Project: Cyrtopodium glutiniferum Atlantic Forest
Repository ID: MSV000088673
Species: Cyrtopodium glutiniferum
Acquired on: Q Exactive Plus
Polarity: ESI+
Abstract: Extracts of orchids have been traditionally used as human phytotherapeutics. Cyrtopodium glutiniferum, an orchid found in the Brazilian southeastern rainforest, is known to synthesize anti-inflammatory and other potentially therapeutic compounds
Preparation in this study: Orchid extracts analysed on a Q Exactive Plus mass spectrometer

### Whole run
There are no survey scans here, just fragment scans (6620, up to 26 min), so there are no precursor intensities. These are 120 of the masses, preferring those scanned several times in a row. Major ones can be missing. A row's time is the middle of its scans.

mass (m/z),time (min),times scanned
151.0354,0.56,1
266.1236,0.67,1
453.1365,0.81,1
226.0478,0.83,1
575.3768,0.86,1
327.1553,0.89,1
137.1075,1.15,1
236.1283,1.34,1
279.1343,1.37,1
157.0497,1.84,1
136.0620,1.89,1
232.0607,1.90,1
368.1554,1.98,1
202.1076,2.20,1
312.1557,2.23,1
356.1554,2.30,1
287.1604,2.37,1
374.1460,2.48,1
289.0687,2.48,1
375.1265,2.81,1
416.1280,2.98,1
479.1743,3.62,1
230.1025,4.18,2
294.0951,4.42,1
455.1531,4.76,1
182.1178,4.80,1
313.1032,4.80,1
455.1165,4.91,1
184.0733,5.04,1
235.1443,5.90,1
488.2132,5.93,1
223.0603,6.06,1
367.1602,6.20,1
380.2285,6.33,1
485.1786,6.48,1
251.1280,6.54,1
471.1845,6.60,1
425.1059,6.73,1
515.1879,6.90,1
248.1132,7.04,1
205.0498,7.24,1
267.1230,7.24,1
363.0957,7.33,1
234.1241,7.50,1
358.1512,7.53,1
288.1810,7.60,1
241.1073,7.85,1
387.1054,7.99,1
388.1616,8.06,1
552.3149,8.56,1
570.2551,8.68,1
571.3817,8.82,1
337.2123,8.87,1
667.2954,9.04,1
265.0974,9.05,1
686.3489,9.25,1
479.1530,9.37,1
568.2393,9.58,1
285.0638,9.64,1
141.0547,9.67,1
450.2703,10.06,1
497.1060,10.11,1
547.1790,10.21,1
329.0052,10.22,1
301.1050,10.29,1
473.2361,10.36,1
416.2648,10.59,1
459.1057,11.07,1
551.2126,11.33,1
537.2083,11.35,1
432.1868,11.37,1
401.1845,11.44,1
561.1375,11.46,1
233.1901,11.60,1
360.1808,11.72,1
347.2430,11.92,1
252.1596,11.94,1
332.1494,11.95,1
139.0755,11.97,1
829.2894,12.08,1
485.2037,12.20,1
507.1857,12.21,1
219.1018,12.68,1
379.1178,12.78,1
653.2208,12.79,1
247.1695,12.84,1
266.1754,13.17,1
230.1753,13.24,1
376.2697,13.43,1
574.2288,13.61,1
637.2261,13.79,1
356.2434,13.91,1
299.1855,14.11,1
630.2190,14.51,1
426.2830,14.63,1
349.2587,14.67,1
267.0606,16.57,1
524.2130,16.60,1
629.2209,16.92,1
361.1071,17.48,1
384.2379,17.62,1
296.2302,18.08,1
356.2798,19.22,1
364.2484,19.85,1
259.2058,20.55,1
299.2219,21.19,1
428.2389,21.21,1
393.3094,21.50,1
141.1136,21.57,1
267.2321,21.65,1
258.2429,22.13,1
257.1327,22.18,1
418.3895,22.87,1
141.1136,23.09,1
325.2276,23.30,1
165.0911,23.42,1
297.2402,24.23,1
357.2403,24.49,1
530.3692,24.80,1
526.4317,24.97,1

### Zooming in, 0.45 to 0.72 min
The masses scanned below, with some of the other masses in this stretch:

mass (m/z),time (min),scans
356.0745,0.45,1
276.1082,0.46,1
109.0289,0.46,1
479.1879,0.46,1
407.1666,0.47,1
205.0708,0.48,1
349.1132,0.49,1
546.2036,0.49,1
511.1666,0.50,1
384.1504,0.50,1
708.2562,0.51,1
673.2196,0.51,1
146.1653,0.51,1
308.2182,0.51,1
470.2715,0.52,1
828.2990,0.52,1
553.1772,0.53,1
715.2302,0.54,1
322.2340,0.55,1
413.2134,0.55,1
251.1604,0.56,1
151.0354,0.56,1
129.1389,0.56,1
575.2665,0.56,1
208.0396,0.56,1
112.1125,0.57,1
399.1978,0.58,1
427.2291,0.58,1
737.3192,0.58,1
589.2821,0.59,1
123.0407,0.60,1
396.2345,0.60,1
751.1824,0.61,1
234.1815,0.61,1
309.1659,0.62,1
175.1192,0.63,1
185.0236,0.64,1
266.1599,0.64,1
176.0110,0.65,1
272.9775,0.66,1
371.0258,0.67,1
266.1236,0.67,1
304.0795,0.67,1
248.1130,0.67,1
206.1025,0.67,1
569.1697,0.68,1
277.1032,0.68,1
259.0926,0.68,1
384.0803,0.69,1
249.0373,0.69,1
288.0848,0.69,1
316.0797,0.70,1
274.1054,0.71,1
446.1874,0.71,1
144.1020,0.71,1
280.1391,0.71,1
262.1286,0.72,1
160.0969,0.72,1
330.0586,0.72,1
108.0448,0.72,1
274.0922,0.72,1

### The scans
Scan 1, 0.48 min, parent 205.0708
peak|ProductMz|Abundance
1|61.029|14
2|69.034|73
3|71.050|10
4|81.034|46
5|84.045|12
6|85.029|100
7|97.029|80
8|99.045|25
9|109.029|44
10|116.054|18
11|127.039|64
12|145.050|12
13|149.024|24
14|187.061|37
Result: Fragments: 127.039 C6H7O3+, 97.029 C5H5O2+, 85.029 C4H5O2+, 69.034 C4H5O+. Ion formula C8H13O6+; adduct and structure open.

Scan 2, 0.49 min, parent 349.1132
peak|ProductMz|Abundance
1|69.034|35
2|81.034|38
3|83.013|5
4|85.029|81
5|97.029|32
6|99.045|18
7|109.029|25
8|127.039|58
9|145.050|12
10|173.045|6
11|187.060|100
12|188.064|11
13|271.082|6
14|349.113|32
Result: Assigned ions: 187.060 C8H11O5+, 127.039 C6H7O3+, 85.029 C4H5O2+. Ion formula C14H21O10+; adduct and structure open.

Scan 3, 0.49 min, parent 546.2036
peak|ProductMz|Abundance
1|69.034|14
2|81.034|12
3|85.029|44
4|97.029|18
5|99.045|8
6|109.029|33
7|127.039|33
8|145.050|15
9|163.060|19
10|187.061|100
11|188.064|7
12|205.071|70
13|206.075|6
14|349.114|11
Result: Fragment formulas: 205.071 C8H13O6+, 187.061 C8H11O5+, 163.060 C6H11O5+, 127.039 C6H7O3+, 109.029 C6H5O2+, 85.029 C4H5O2+. Likely formula C20H32O16 ([M+NH4]+, ion C20H36NO16+).

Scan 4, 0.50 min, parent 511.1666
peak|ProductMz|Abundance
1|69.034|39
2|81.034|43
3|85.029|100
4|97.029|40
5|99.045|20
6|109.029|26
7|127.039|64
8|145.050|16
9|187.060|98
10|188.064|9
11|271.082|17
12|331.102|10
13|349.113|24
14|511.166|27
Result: Appears at about the same time as scan 3, and the two masses fit one molecule, C20H32O16, as [M+NH4]+ there and [M+H-H2O]+ here. The ion is then C20H31O15+.

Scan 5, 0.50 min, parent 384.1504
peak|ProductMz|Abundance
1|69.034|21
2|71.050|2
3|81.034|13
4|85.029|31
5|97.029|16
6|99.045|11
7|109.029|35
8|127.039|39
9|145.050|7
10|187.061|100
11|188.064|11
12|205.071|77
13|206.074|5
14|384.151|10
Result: Assigned product ions: 205.071 C8H13O6+, 187.061 C8H11O5+, 127.039 C6H7O3+, 109.029 C6H5O2+. Likely formula C14H22O11 ([M+NH4]+, ion C14H26NO11+).

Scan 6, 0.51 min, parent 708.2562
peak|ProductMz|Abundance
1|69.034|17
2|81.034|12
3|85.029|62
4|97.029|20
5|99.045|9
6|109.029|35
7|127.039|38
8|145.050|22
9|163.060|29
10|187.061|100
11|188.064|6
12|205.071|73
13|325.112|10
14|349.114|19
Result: Peaks explained: 205.071 C8H13O6+, 187.061 C8H11O5+, 163.060 C6H11O5+, 127.039 C6H7O3+, 109.029 C6H5O2+, 85.029 C4H5O2+. Likely formula C26H42O21 ([M+NH4]+, ion C26H46NO21+). Likely class: Organooxygen compounds.

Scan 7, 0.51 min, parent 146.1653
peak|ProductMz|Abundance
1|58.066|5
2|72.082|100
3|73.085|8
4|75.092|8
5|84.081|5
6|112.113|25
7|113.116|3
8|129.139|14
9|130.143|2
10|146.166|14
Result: Neutral losses: H3N (ammonia) to 129.139. Level 2: spermidine | C7H19N3 | [M+H]+ | NCCCCNCCCN. (Organic nitrogen compounds / Organonitrogen compounds)

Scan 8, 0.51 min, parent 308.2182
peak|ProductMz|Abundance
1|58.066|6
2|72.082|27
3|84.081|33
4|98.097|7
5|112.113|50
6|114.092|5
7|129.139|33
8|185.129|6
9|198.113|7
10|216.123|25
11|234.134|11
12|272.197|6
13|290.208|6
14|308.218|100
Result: Peaks explained: 129.139 C7H17N2+, 112.113 C7H14N+, 84.081 C5H10N+, 72.082 C4H10N+. Likely formula C13H29N3O5 ([M+H]+, ion C13H30N3O5+). Likely class: Organooxygen compounds.

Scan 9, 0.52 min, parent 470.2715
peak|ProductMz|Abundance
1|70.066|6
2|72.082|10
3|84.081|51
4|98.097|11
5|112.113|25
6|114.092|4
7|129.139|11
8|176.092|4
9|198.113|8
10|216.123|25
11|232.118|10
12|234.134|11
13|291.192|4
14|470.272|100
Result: Fragment formulas: 112.113 C7H14N+, 84.081 C5H10N+. Likely formula C19H39N3O10 ([M+H]+, ion C19H40N3O10+). Likely class: Organooxygen compounds.
Structure candidates for C19H39N3O10 [M+H]+, most likely first:
  O=C(CNCCCCNCCCNCC(=O)C(O)C(O)C(O)CO)C(O)C(O)C(O)CO, p=0.11
  NCCCNCCCCNCC(=O)C(O)C(OC1OC(CO)C(O)C(O)C1O)C(O)CO (in silico), p=0.03
  not listed, p=0.86

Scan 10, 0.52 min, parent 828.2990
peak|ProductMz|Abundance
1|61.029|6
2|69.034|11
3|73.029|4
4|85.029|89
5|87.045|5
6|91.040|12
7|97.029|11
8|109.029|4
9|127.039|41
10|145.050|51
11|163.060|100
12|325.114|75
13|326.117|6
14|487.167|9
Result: Assigned product ions: 325.114 C12H21O10+, 163.060 C6H11O5+, 85.029 C4H5O2+. Likely formula C30H50O25 ([M+NH4]+, ion C30H54NO25+).

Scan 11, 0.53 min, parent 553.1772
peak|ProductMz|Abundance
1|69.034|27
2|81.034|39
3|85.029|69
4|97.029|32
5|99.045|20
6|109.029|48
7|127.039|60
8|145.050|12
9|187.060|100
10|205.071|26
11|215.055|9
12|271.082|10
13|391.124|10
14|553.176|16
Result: Fragments: 187.060 C8H11O5+, 85.029 C4H5O2+. Ion formula C22H33O16+; adduct and structure open.

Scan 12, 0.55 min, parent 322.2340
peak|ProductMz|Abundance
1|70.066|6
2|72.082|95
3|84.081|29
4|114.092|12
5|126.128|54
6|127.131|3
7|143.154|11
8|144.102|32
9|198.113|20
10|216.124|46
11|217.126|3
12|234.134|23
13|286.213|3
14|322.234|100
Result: Peaks explained: 144.102 C7H14NO2+, 126.128 C8H16N+, 72.082 C4H10N+. Likely formula C14H31N3O5 ([M+H]+, ion C14H32N3O5+). Likely class: Organooxygen compounds.
Structure candidates for C14H31N3O5 [M+H]+, most likely first:
  NCCCCNCCCCNCC(=O)C(O)C(O)C(O)CO (in silico), p=0.08
  NCCCCNCCCCNCC1(O)OCC(O)C(O)C1O (in silico), p=0.03
  not listed, p=0.89

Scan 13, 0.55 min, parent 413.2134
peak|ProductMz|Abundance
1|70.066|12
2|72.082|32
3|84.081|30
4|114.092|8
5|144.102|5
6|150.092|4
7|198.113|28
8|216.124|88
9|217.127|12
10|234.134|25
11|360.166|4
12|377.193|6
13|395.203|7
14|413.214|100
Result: Fragments: 216.124 C10H18NO4+, 198.113 C10H16NO3+, 84.081 C5H10N+, 72.082 C4H10N+. Likely formula C16H32N2O10 ([M+H]+, ion C16H33N2O10+). Likely class: Organooxygen compounds.

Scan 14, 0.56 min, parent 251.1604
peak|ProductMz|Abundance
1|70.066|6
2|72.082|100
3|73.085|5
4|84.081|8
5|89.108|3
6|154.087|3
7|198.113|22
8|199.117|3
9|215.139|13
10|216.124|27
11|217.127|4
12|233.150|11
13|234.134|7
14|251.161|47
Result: Assigned product ions: 233.150 C10H21N2O4+, 216.124 C10H18NO4+, 215.139 C10H19N2O3+, 198.113 C10H16NO3+, 84.081 C5H10N+, 72.082 C4H10N+. Likely formula C10H22N2O5 ([M+H]+, ion C10H23N2O5+). Likely class: Organooxygen compounds.
Structure candidates for C10H22N2O5 [M+H]+, most likely first:
  NCCCCNCC(=O)C(O)C(O)C(O)CO (in silico), p=0.05
  NCCCCNC1C(O)OC(CO)C(O)C1O (in silico), p=0.04
  NCCCCNCC1(O)OC(CO)C(O)C1O (in silico), p=0.04
  NCCCCNC(C=O)C(O)C(O)C(O)CO (in silico), p=0.03
  not listed, p=0.84

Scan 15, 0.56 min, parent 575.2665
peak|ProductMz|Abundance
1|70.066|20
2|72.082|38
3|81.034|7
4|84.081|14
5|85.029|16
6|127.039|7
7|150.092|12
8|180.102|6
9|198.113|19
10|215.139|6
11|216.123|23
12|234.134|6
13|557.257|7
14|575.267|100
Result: Likely formula C22H42N2O15 ([M+H]+, ion C22H43N2O15+).

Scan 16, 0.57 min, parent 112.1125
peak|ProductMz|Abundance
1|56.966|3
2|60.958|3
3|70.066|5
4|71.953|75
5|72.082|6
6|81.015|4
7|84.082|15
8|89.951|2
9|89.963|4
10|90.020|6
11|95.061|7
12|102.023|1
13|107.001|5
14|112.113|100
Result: Precursor loses C2H4 to 84.082. Ion formula C7H14N+; adduct and structure open. A better scan would help confirm this.

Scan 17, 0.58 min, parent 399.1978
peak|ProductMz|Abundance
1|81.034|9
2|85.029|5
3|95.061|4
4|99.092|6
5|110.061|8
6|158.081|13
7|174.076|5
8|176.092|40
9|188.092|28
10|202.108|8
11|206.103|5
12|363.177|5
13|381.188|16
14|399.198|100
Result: Peaks explained: 188.092 C8H14NO4+, 176.092 C7H14NO4+. Formula C15H30N2O10 ([M+H]+), rings plus double bonds: 2. No structure assigned.

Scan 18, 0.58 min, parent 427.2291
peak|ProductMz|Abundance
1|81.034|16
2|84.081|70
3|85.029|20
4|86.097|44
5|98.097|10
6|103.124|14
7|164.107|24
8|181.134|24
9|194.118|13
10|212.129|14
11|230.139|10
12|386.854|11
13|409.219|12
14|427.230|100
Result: Fragment formulas: 181.134 C10H17N2O+, 164.107 C10H14NO+, 86.097 C5H12N+, 84.081 C5H10N+. Likely formula C17H34N2O10 ([M+H]+, ion C17H35N2O10+). Likely class: Organooxygen compounds.

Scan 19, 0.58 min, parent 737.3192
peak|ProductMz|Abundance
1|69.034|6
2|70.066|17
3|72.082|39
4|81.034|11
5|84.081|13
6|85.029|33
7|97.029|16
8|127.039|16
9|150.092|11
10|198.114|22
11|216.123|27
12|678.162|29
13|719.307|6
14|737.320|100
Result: Fragment formulas: 216.123 C10H18NO4+, 198.114 C10H16NO3+, 127.039 C6H7O3+, 85.029 C4H5O2+, 72.082 C4H10N+, 70.066 C4H8N+. Likely formula C28H52N2O20 ([M+H]+, ion C28H53N2O20+). Likely class: Organooxygen compounds.

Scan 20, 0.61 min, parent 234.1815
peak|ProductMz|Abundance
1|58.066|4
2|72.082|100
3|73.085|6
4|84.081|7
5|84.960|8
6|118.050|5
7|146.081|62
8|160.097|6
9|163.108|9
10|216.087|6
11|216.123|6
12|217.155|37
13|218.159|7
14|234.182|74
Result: Peaks explained: 217.155 C10H21N2O3+, 163.108 C6H15N2O3+, 160.097 C7H14NO3+, 146.081 C6H12NO3+, 84.081 C5H10N+, 72.082 C4H10N+. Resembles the [M+H]+ spectrum of N1-Acetylspermidine (CC(=O)NCCCNCCCCN, m/z 188.1757); the precursor differs by +CH2O2. 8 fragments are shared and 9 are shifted. Ion C10H24N3O3+, neutral C10H23N3O3. Treat the relationship as a lead only.

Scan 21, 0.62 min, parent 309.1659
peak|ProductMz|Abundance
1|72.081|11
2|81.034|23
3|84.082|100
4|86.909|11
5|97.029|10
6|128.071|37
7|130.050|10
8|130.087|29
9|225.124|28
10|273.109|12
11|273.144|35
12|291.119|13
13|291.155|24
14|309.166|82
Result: Precursor loses H2O to 291.155. Assigned ions: 225.124 C11H17N2O3+, 130.087 C6H12NO2+, 128.071 C6H10NO2+, 84.082 C5H10N+. [M+H]+ of C12H24N2O7, probably fructosyl-lysine, NC(CCCCNCC(=O)C(O)C(O)C(O)CO)C(=O)O. Likely class: Carboxylic acids and derivatives.
Structure candidates for C12H24N2O7 [M+H]+, most likely first:
  fructosyl-lysine, NC(CCCCNCC(=O)C(O)C(O)C(O)CO)C(=O)O, p=0.76
  not listed, p=0.24

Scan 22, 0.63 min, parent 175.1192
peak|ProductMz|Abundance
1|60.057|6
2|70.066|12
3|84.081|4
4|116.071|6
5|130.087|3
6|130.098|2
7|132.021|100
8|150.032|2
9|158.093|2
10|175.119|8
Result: Ion formula probably C6H15N4O2+. The call may need more than this one scan. Some main peaks are unassigned, so the spectrum may be mixed.

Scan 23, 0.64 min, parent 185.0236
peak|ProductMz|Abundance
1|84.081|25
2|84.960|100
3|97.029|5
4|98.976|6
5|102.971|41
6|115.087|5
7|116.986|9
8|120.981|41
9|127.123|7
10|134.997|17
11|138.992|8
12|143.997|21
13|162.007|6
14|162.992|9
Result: Probably not a sample metabolite as such: calcium adduct ion, CaC5H9N2O3+.

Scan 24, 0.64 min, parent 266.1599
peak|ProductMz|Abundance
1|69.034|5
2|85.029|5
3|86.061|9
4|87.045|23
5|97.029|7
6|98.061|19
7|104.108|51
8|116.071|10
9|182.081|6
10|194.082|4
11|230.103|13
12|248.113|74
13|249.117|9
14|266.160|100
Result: Precursor loses C6H10O5 to 104.108. Assigned ions: 116.071 C5H10NO2+, 104.108 C5H14NO+, 98.061 C5H8NO+, 97.029 C5H5O2+, 87.045 C4H7O2+, 86.061 C4H8NO+. Ion formula C11H24NO6+; adduct and structure open. Likely class: Organooxygen compounds.

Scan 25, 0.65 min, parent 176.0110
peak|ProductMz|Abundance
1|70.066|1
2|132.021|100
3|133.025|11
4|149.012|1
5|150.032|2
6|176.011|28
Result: Precursor loses CO2 to 132.021. Ion formula probably C7H7KNO2+. Likely class: Pyridines and derivatives. Another ion of the same compound would help confirm this.

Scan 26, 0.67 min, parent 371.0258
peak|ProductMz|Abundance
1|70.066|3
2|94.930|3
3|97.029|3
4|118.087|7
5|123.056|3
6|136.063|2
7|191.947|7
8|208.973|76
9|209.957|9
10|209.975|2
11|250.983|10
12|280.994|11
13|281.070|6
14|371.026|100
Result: Reads as inorganic or metal-containing ion.

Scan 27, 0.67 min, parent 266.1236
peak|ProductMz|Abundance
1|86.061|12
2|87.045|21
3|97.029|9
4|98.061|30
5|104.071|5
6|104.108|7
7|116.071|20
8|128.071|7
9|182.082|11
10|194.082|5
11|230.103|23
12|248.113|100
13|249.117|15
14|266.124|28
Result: Fragments: 248.113 C10H18NO6+, 230.103 C10H16NO5+, 116.071 C5H10NO2+, 98.061 C5H8NO+, 87.045 C4H7O2+, 86.061 C4H8NO+. Likely formula C10H19NO7 ([M+H]+, ion C10H20NO7+). Likely class: Carboxylic acids and derivatives.
Structure candidates for C10H19NO7 [M+H]+, most likely first:
  1-[(3-carboxypropyl)amino]-1-deoxy-fructofuranose, O=C(O)CCCNCC1(O)OC(CO)C(O)C1O, p=0.27
  O=C(O)CCCNCC1(O)OCC(O)C(O)C1O, p=0.09
  O=C(O)CCCNC1C(O)OC(CO)C(O)C1O, p=0.06
  O=C(O)CCCNCC(=O)C(O)C(O)C(O)CO, p=0.04
  O=C(O)CCCNCC1OC(O)(CO)C(O)C1O, p=0.03
  not listed, p=0.51

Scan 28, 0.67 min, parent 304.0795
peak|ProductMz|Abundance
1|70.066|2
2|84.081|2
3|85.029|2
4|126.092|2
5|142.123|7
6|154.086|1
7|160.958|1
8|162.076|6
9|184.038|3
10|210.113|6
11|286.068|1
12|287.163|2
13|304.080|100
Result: Comes out with scan 27, and the two masses fit one molecule, C10H19NO7, as [M+H]+ there and [M+K]+ here. So this ion is probably C10H19KNO7+.

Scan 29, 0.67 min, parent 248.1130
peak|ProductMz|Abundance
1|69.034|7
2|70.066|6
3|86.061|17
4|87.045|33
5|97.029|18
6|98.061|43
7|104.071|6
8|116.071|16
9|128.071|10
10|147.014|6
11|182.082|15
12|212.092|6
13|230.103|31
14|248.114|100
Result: Appears at about the same time as scan 27, and together they fit one molecule, C10H19NO7, as [M+H]+ there and [M+H-H2O]+ here. The ion is then C10H18NO6+.

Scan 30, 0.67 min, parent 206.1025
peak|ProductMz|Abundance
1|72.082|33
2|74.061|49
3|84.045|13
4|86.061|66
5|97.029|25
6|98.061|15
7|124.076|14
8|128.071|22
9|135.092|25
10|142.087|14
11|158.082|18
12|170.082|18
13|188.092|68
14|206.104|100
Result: Fragments: 188.092 C8H14NO4+, 128.071 C6H10NO2+, 97.029 C5H5O2+, 86.061 C4H8NO+, 74.061 C3H8NO+, 72.082 C4H10N+. Ion formula C8H16NO5+; adduct and structure open. Likely class: Organooxygen compounds.

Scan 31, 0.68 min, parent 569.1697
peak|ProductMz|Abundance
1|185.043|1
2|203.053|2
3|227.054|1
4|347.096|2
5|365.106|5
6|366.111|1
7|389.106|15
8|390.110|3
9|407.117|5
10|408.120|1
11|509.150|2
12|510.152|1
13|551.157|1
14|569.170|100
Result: Peaks explained: 509.150 C18H30NaO15+, 407.117 C14H24NaO12+, 389.106 C14H22NaO11+, 365.106 C12H22NaO11+, 347.096 C12H20NaO10+, 203.053 C6H12NaO6+. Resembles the [M+Na]+ spectrum of Glycan Lacto-N-triaose (CC(=O)NC1C(OC2C(O)C(CO)OC(OC3C(CO)OC(O)C(O)C3O)C2O)OC(CO)C(O)C1O, m/z 568.1848); the precursor differs by +O -HN. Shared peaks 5, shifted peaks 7. Likely C20H34O17, observed as [M+Na]+. Reads as NH replaced by O (such as amide to acid). The formula is firmer than the structure.

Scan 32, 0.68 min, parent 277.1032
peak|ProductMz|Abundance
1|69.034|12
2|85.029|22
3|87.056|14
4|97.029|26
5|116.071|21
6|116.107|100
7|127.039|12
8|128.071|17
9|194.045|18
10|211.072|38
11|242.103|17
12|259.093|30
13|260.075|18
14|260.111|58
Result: Ion formula C10H17N2O7+; adduct and structure open.

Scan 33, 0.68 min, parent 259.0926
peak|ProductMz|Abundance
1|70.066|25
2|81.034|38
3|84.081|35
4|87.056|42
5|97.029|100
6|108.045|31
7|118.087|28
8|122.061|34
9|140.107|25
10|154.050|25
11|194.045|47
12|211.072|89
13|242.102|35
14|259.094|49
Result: Peaks explained: 211.072 C9H11N2O4+, 97.029 C5H5O2+. Ion formula probably C10H15N2O6+.
Structure candidates for C10H14N2O6 [M+H]+, most likely first:
  CC1(O)CN2C(=NC1=O)OC1C(O)C(CO)OC12, p=0.10
  O=C(O)CCC1N=C(O)C(CCC(=O)O)N=C1O, p=0.04
  not listed, p=0.86

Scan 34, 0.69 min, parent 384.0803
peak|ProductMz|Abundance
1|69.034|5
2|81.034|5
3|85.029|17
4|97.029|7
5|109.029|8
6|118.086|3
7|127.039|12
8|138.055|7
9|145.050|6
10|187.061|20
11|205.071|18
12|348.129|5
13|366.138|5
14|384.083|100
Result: Ranked ion formulas (unconfirmed): C11H19N3O10P+, score 0.58. If right, neutral C11H18N3O10P, [M+H]+. Under C11H19N3O10P+: fragment formulas: 205.071 C8H13O6+, 187.061 C8H11O5+, 85.029 C4H5O2+. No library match.

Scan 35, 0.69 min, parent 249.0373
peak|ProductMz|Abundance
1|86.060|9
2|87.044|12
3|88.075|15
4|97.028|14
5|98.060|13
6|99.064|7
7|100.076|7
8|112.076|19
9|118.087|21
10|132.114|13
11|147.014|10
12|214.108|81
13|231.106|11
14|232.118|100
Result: By mass alone: 100.076 C5H10NO+. No formula scored well. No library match.

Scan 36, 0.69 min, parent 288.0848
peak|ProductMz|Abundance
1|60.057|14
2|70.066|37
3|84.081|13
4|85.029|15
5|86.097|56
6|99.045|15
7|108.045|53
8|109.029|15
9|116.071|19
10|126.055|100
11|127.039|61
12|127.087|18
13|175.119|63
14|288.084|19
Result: By mass alone: 127.039 C6H7O3+, 126.055 C6H8NO2+, 116.071 C5H10NO2+, 108.045 C6H6NO+, 86.097 C5H12N+. Commonly read as 86.097 (leucine or isoleucine immonium), though other structures fit. No formula scored well. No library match.

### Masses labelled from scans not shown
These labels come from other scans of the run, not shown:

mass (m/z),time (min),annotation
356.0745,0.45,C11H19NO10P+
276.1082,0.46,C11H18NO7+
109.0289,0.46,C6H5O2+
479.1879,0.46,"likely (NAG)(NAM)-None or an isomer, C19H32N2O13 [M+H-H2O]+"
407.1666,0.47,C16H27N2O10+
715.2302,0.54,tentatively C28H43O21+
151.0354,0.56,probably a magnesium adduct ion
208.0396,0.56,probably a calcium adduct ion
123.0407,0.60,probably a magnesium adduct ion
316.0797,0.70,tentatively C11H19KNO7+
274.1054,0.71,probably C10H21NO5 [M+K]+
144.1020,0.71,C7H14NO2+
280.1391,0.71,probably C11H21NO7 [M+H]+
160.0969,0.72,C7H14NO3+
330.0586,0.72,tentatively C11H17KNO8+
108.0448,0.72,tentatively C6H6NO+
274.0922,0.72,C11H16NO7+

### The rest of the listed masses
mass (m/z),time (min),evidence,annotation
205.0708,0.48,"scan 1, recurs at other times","C8H13O6+ (perhaps background, or a peak's tail)"
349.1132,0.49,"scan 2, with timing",probably [M+H-H2O]+ of the molecule that gives 384.1504 (C14H22O11)
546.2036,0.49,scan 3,probably C20H32O16 [M+NH4]+
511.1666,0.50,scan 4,C20H31O15+
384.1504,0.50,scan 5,probably C14H22O11 [M+NH4]+
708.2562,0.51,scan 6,probably C26H42O21 [M+NH4]+
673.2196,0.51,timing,probably [M+H-H2O]+ of the molecule that gives 708.2562 (C26H42O21)
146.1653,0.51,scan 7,"putatively spermidine, C7H19N3 [M+H]+"
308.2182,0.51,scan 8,probably C13H29N3O5 [M+H]+
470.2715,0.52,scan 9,probably C19H39N3O10 [M+H]+
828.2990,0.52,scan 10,probably C30H50O25 [M+NH4]+
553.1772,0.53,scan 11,C22H33O16+
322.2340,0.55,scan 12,probably C14H31N3O5 [M+H]+
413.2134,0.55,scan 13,probably C16H32N2O10 [M+H]+
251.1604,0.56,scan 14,probably C10H22N2O5 [M+H]+
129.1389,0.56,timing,probably [M+H-NH3]+ of the molecule that gives 146.1653 (putatively spermidine)
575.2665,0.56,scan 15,probably C22H42N2O15 [M+H]+
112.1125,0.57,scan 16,probably C7H14N+
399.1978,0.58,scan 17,probably C15H30N2O10 [M+H]+
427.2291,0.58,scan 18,probably C17H34N2O10 [M+H]+
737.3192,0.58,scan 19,probably C28H52N2O20 [M+H]+
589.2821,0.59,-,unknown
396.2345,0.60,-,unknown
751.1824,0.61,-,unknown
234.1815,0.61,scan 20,probably C10H23N3O3 [M+H]+
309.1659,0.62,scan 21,"likely fructosyl-lysine, C12H24N2O7 [M+H]+"
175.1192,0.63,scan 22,tentatively C6H15N4O2+ (the spectrum may be mixed)
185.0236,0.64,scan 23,probably a calcium adduct ion
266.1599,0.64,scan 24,C11H24NO6+
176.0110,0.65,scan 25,tentatively C7H7KNO2+
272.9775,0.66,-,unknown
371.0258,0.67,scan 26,probably an inorganic or metal-containing ion
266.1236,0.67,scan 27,probably C10H19NO7 [M+H]+
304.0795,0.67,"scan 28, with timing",probably [M+K]+ of the molecule that gives 266.1236 (C10H19NO7)
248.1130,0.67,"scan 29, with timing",probably [M+H-H2O]+ of the molecule that gives 266.1236 (C10H19NO7)
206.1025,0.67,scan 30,C8H16NO5+
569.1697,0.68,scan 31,probably C20H34O17 [M+Na]+
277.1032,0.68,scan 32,C10H17N2O7+
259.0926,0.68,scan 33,tentatively C10H15N2O6+
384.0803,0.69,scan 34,unknown
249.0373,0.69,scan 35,unknown
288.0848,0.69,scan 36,unknown
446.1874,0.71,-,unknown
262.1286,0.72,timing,probably [M+H-H2O]+ of the molecule that gives 280.1391 (C11H21NO7)

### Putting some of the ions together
- At 0.50 min, 2 masses probably come from one molecule, C14H22O11: 384.1504 [M+NH4]+ and 349.1132 [M+H-H2O]+.
- At 0.51 min, 2 masses probably come from one molecule, C26H42O21: 708.2562 [M+NH4]+ and 673.2196 [M+H-H2O]+.
- At 0.51 min, 2 masses probably come from one molecule, putatively spermidine (C7H19N3): 146.1653 [M+H]+ and 129.1389 [M+H-NH3]+.
- At 0.67 min, 3 masses probably come from one molecule, C10H19NO7: 266.1236 [M+H]+, 304.0795 [M+K]+ and 248.1130 [M+H-H2O]+.
- At 0.71 min, 2 masses probably come from one molecule, C11H21NO7: 280.1391 [M+H]+ and 262.1286 [M+H-H2O]+.